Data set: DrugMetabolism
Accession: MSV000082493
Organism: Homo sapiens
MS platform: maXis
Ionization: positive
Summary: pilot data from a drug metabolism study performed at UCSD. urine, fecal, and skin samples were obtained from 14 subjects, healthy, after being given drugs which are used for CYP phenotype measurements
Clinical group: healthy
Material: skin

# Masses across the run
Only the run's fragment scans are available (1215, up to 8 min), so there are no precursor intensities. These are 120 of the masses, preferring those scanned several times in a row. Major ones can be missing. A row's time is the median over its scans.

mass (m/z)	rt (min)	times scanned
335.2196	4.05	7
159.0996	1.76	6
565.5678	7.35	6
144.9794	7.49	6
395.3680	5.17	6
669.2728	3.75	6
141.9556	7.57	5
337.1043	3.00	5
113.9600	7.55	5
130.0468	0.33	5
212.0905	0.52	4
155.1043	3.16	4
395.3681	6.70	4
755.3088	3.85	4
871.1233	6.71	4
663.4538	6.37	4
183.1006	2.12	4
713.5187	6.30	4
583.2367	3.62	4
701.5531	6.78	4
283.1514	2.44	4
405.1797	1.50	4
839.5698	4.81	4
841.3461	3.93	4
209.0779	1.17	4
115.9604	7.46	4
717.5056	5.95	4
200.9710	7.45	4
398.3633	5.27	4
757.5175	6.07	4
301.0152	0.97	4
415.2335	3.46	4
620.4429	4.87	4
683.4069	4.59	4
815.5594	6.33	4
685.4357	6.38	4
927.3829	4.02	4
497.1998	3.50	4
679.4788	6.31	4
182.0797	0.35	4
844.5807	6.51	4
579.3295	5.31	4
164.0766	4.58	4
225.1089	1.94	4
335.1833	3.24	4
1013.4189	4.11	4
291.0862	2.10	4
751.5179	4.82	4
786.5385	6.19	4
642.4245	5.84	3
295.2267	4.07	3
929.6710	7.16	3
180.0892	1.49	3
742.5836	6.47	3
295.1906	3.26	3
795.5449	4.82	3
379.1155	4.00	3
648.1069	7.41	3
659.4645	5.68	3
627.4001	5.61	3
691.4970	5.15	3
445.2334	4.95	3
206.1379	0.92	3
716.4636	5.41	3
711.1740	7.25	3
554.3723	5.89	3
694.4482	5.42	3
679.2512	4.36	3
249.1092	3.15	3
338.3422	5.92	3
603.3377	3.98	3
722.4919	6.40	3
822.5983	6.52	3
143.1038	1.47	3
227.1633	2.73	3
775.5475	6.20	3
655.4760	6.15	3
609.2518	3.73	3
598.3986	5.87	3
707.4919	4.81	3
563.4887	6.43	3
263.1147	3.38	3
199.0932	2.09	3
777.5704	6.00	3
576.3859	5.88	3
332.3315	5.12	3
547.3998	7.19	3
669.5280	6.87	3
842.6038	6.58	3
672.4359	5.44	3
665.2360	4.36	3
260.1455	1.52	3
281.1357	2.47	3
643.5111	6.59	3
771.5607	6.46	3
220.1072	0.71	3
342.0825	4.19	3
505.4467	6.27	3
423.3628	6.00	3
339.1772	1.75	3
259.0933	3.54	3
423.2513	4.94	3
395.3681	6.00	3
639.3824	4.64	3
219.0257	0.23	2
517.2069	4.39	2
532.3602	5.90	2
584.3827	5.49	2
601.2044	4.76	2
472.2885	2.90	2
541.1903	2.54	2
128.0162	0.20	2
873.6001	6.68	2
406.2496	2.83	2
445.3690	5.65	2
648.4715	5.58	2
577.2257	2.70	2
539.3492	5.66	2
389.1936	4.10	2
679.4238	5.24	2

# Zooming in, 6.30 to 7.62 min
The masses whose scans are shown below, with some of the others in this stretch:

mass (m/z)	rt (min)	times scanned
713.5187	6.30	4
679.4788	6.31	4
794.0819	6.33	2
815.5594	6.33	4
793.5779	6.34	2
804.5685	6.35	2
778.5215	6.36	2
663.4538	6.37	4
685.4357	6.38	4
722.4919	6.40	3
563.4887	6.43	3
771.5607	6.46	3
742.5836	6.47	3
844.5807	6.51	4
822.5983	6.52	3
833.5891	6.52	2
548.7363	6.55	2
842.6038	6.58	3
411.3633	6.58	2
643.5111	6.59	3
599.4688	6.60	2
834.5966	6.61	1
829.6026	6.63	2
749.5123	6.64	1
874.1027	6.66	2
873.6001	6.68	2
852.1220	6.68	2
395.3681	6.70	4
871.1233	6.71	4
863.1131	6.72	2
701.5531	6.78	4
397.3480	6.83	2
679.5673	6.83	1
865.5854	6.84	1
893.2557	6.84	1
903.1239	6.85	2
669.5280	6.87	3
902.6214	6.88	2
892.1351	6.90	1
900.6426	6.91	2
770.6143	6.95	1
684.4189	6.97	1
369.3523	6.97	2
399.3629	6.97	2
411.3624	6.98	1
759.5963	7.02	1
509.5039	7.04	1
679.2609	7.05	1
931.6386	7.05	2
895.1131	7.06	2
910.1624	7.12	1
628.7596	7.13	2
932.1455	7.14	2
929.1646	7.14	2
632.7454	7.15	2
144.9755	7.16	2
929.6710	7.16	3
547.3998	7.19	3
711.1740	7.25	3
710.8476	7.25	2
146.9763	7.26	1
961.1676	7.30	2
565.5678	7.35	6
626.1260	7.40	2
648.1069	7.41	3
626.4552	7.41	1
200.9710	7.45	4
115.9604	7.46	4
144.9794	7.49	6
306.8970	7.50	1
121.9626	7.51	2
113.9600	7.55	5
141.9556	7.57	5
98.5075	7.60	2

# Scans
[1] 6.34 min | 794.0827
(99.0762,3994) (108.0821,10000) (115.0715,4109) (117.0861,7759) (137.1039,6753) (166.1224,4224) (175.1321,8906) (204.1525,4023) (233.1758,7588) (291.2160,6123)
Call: No confident formula. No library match.

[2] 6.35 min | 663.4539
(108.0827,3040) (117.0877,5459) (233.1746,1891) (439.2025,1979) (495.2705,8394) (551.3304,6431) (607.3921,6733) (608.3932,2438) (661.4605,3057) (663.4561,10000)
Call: Composition C42H64O4P+; not identified further.

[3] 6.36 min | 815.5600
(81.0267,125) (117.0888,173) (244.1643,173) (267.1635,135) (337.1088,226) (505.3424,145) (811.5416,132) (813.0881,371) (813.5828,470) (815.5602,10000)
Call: Best ion formula, uncertain: C46H81NaO8P+. Another ion of the same compound would help confirm this.

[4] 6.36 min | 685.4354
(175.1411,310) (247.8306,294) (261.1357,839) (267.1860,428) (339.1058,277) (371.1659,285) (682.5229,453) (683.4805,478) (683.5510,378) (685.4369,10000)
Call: Composition C42H63NaO4P+; not identified further. Another ion of the same compound would help confirm this.

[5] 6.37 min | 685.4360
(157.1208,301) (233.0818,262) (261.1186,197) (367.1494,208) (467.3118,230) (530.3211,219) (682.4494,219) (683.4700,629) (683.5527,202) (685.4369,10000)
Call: Composition C42H63NaO4P+; not identified further. Another ion of the same compound would help confirm this.

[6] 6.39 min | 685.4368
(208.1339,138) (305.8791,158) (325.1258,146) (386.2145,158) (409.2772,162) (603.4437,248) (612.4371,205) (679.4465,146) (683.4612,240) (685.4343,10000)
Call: Composition C42H63NaO4P+; not identified further. Another ion of the same compound would help confirm this.

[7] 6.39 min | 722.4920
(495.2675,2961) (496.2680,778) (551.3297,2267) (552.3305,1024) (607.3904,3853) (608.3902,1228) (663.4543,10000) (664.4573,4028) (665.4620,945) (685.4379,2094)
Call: Best ion formula, uncertain: C44H69NO5P+.
Fragment ions: 495.2675 C30H40O4P+ | 551.3297 C34H48O4P+ loss of C10H21NO | 607.3904 C38H56O4P+ loss of C6H13NO | 663.4543 C42H64O4P+ loss of C2H5NO

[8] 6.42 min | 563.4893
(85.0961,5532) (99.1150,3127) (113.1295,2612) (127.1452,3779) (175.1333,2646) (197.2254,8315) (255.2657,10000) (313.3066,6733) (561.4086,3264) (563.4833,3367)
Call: Composition C32H67O7+; not identified further. This scan alone may not settle the call.

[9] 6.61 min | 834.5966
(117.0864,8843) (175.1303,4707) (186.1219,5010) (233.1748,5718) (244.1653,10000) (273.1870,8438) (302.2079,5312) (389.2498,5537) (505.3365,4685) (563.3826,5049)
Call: Tentatively the lipid PC 40:6 (C48H84NO8P, [M+H]+). This scan alone may not settle the call.
Fragment ions: 175.1303 C9H19O3+ | 233.1748 C12H25O4+ | 563.3826 C33H56O5P+

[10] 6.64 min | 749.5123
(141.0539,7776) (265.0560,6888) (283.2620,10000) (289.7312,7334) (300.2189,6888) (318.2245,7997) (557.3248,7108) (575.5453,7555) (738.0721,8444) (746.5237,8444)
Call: Best ion formula, uncertain: C41H75NaO8P+. Another ion of the same compound would help confirm this.

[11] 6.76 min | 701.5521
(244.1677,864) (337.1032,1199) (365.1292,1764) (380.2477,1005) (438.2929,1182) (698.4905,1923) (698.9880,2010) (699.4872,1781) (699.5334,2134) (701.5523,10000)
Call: Best ion formula, uncertain: C38H78NaO9+. Another ion of the same compound would help confirm this.

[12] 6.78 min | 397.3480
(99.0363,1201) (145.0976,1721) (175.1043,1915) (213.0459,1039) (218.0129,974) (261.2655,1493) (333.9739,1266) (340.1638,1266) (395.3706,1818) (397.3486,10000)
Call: Best ion formula, uncertain: C28H45O+. This scan alone may not settle the call. Much of the strong signal is not assigned to this ion.

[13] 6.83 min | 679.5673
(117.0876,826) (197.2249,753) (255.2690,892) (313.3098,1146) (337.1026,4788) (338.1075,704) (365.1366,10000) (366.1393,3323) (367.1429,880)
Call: Best ion formula, uncertain: C38H79O9+.

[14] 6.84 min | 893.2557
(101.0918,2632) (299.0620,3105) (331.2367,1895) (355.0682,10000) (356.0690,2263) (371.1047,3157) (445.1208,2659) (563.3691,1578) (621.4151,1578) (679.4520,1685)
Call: Reads as siloxane background ion. This scan alone may not settle the call.

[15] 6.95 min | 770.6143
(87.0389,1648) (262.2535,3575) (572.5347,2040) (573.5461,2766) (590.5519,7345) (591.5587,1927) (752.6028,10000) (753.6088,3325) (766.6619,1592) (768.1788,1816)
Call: Probably HexCer 38:2;O3, C44H83NO9, as [M+H]+.
Fragment ions: 262.2535 C18H32N+ | 572.5347 C38H70NO2+ loss of C6H14O7 | 573.5461 C35H73O5+ loss of C9H11NO4 | 590.5519 C38H72NO3+ loss of C6H12O6 | 752.6028 C44H82NO8+ loss of H2O

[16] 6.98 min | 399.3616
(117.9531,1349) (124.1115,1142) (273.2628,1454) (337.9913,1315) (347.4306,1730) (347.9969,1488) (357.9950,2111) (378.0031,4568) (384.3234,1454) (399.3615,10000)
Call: Best ion formula, uncertain: C28H47O+. This scan alone may not settle the call. Much of the strong signal is not assigned to this ion.

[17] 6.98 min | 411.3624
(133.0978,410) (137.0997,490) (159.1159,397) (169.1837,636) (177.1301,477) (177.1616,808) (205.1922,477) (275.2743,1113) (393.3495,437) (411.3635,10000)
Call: Best ion formula, uncertain: C29H47O+.

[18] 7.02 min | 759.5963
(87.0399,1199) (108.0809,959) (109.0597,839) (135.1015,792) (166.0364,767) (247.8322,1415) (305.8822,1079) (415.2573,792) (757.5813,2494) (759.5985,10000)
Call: Best ion formula, uncertain: C41H84NaO10+. Another ion of the same compound would help confirm this.

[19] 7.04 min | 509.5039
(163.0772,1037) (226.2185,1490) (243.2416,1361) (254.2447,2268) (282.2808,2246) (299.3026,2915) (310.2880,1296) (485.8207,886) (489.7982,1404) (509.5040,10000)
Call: Composition C32H65N2O2+; not identified further. This scan alone may not settle the call.

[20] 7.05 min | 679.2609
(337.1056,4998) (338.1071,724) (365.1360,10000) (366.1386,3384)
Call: Tentative formulas, best first: C33H43O15+ 0.34. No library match.

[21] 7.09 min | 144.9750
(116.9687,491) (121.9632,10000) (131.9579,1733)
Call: Reads as inorganic or metal-containing ion. This scan alone may not settle the call.

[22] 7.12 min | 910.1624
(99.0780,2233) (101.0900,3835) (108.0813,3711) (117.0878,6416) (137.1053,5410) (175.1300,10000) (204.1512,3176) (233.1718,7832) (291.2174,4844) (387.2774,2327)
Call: Low-mass fragments fit 108.0813 C7H10N+. No confident formula. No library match.

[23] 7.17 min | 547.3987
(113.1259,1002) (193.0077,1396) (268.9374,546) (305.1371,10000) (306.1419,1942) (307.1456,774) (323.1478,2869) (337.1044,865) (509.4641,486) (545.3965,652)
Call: Likely formula C33H54O6 ([M+H]+, ion C33H55O6+).
Fragment ions: 305.1371 C17H21O5+ | 323.1478 C17H23O6+

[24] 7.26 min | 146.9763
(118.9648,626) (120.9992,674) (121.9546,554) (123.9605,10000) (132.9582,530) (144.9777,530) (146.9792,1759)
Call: Reads as inorganic or metal-containing ion. This scan alone may not settle the call.

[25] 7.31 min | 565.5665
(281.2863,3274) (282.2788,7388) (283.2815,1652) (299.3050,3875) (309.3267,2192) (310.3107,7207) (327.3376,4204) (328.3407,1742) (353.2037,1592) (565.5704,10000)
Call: Best ion formula, uncertain: C36H73N2O2+.
Fragment ions: 282.2788 C18H36NO+ | 299.3050 C18H39N2O+ | 309.3267 C20H41N2+ | 310.3107 C20H40NO+ | 327.3376 C20H43N2O+ | 565.5704 C36H73N2O2+ (precursor)
Chance of each structure for C36H72N2O2 [M+H]+: N-[2-(hexadecanoylamino)ethyl]octadecanamide, CCCCCCCCCCCCCCCCCC(=O)NCCNC(=O)CCCCCCCCCCCCCCC 0.35 | N-[4-(hexadecanoylamino)butyl]hexadecanamide, CCCCCCCCCCCCCCCC(=O)NCCCCNC(=O)CCCCCCCCCCCCCCC 0.10 | other 0.55

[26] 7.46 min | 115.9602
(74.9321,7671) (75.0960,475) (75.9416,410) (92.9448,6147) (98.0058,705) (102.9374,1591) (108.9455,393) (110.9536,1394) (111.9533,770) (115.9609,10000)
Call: Reads as inorganic or metal-containing ion.

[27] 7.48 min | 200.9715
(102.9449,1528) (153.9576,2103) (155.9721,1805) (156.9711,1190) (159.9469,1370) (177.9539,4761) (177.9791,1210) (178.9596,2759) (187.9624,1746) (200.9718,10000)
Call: Reads as inorganic or metal-containing ion. This scan alone may not settle the call.

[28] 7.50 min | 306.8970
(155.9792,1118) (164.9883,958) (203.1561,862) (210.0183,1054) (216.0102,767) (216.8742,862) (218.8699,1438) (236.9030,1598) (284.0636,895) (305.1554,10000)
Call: Reads as inorganic or metal-containing ion. This scan alone may not settle the call.

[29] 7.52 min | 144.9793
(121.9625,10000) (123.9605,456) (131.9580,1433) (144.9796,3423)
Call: Reads as inorganic or metal-containing ion. This scan alone may not settle the call.

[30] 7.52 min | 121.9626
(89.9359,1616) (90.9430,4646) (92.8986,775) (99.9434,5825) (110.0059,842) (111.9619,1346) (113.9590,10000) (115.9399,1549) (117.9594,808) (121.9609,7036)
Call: Reads as inorganic or metal-containing ion.

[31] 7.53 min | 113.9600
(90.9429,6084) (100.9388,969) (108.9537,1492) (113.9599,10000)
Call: Reads as inorganic or metal-containing ion.

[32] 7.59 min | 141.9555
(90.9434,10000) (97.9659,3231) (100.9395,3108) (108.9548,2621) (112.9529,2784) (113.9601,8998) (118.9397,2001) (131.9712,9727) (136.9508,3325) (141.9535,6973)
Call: Reads as inorganic or metal-containing ion.

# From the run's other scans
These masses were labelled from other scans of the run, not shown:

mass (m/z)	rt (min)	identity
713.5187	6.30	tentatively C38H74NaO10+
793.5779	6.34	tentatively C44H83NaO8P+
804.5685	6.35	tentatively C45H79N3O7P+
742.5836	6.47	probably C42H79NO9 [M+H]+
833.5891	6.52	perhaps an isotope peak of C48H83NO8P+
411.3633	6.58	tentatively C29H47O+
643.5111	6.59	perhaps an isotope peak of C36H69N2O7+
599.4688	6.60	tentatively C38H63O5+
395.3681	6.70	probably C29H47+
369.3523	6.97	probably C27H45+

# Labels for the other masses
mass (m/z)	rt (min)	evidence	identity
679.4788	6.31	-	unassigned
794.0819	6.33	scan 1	unassigned
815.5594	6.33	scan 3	tentatively C46H81NaO8P+
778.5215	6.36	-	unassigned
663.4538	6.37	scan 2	probably C42H64O4P+
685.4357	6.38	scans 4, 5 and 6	probably C42H63NaO4P+
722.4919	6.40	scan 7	tentatively C44H69NO5P+
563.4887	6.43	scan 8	probably C32H67O7+
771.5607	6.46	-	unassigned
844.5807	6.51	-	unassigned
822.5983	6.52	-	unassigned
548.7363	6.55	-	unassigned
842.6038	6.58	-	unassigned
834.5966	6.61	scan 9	tentatively PC 40:6, C48H84NO8P [M+H]+
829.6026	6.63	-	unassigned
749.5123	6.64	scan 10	tentatively C41H75NaO8P+
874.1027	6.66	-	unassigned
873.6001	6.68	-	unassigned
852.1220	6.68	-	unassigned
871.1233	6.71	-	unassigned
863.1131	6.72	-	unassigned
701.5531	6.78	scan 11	tentatively C38H78NaO9+
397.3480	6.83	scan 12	tentatively C28H45O+ (the spectrum may be mixed)
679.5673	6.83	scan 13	tentatively C38H79O9+
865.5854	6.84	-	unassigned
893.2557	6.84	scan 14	probably a siloxane background ion
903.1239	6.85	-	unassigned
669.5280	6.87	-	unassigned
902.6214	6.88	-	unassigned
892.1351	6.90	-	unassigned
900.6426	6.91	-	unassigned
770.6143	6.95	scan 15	likely HexCer 38:2;O3, C44H83NO9 [M+H]+
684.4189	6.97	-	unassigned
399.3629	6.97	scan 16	tentatively C28H47O+ (the spectrum may be mixed)
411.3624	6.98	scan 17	tentatively C29H47O+
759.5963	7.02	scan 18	tentatively C41H84NaO10+
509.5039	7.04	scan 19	probably C32H65N2O2+
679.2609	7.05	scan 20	unassigned
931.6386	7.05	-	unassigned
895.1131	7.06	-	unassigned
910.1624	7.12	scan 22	unassigned
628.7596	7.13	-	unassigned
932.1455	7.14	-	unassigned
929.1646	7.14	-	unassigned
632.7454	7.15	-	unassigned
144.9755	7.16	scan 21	probably an inorganic or metal-containing ion
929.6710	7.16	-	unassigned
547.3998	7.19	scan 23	probably C33H54O6 [M+H]+
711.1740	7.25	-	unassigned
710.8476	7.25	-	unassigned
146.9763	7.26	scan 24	probably an inorganic or metal-containing ion
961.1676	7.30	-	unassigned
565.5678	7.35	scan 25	tentatively C36H73N2O2+
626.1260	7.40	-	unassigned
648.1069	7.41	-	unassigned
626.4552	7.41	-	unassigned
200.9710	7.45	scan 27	probably an inorganic or metal-containing ion
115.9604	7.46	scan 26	probably an inorganic or metal-containing ion
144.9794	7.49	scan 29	probably an inorganic or metal-containing ion
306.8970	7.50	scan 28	probably an inorganic or metal-containing ion
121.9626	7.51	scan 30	probably an inorganic or metal-containing ion
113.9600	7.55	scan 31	probably an inorganic or metal-containing ion
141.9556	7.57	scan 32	probably an inorganic or metal-containing ion
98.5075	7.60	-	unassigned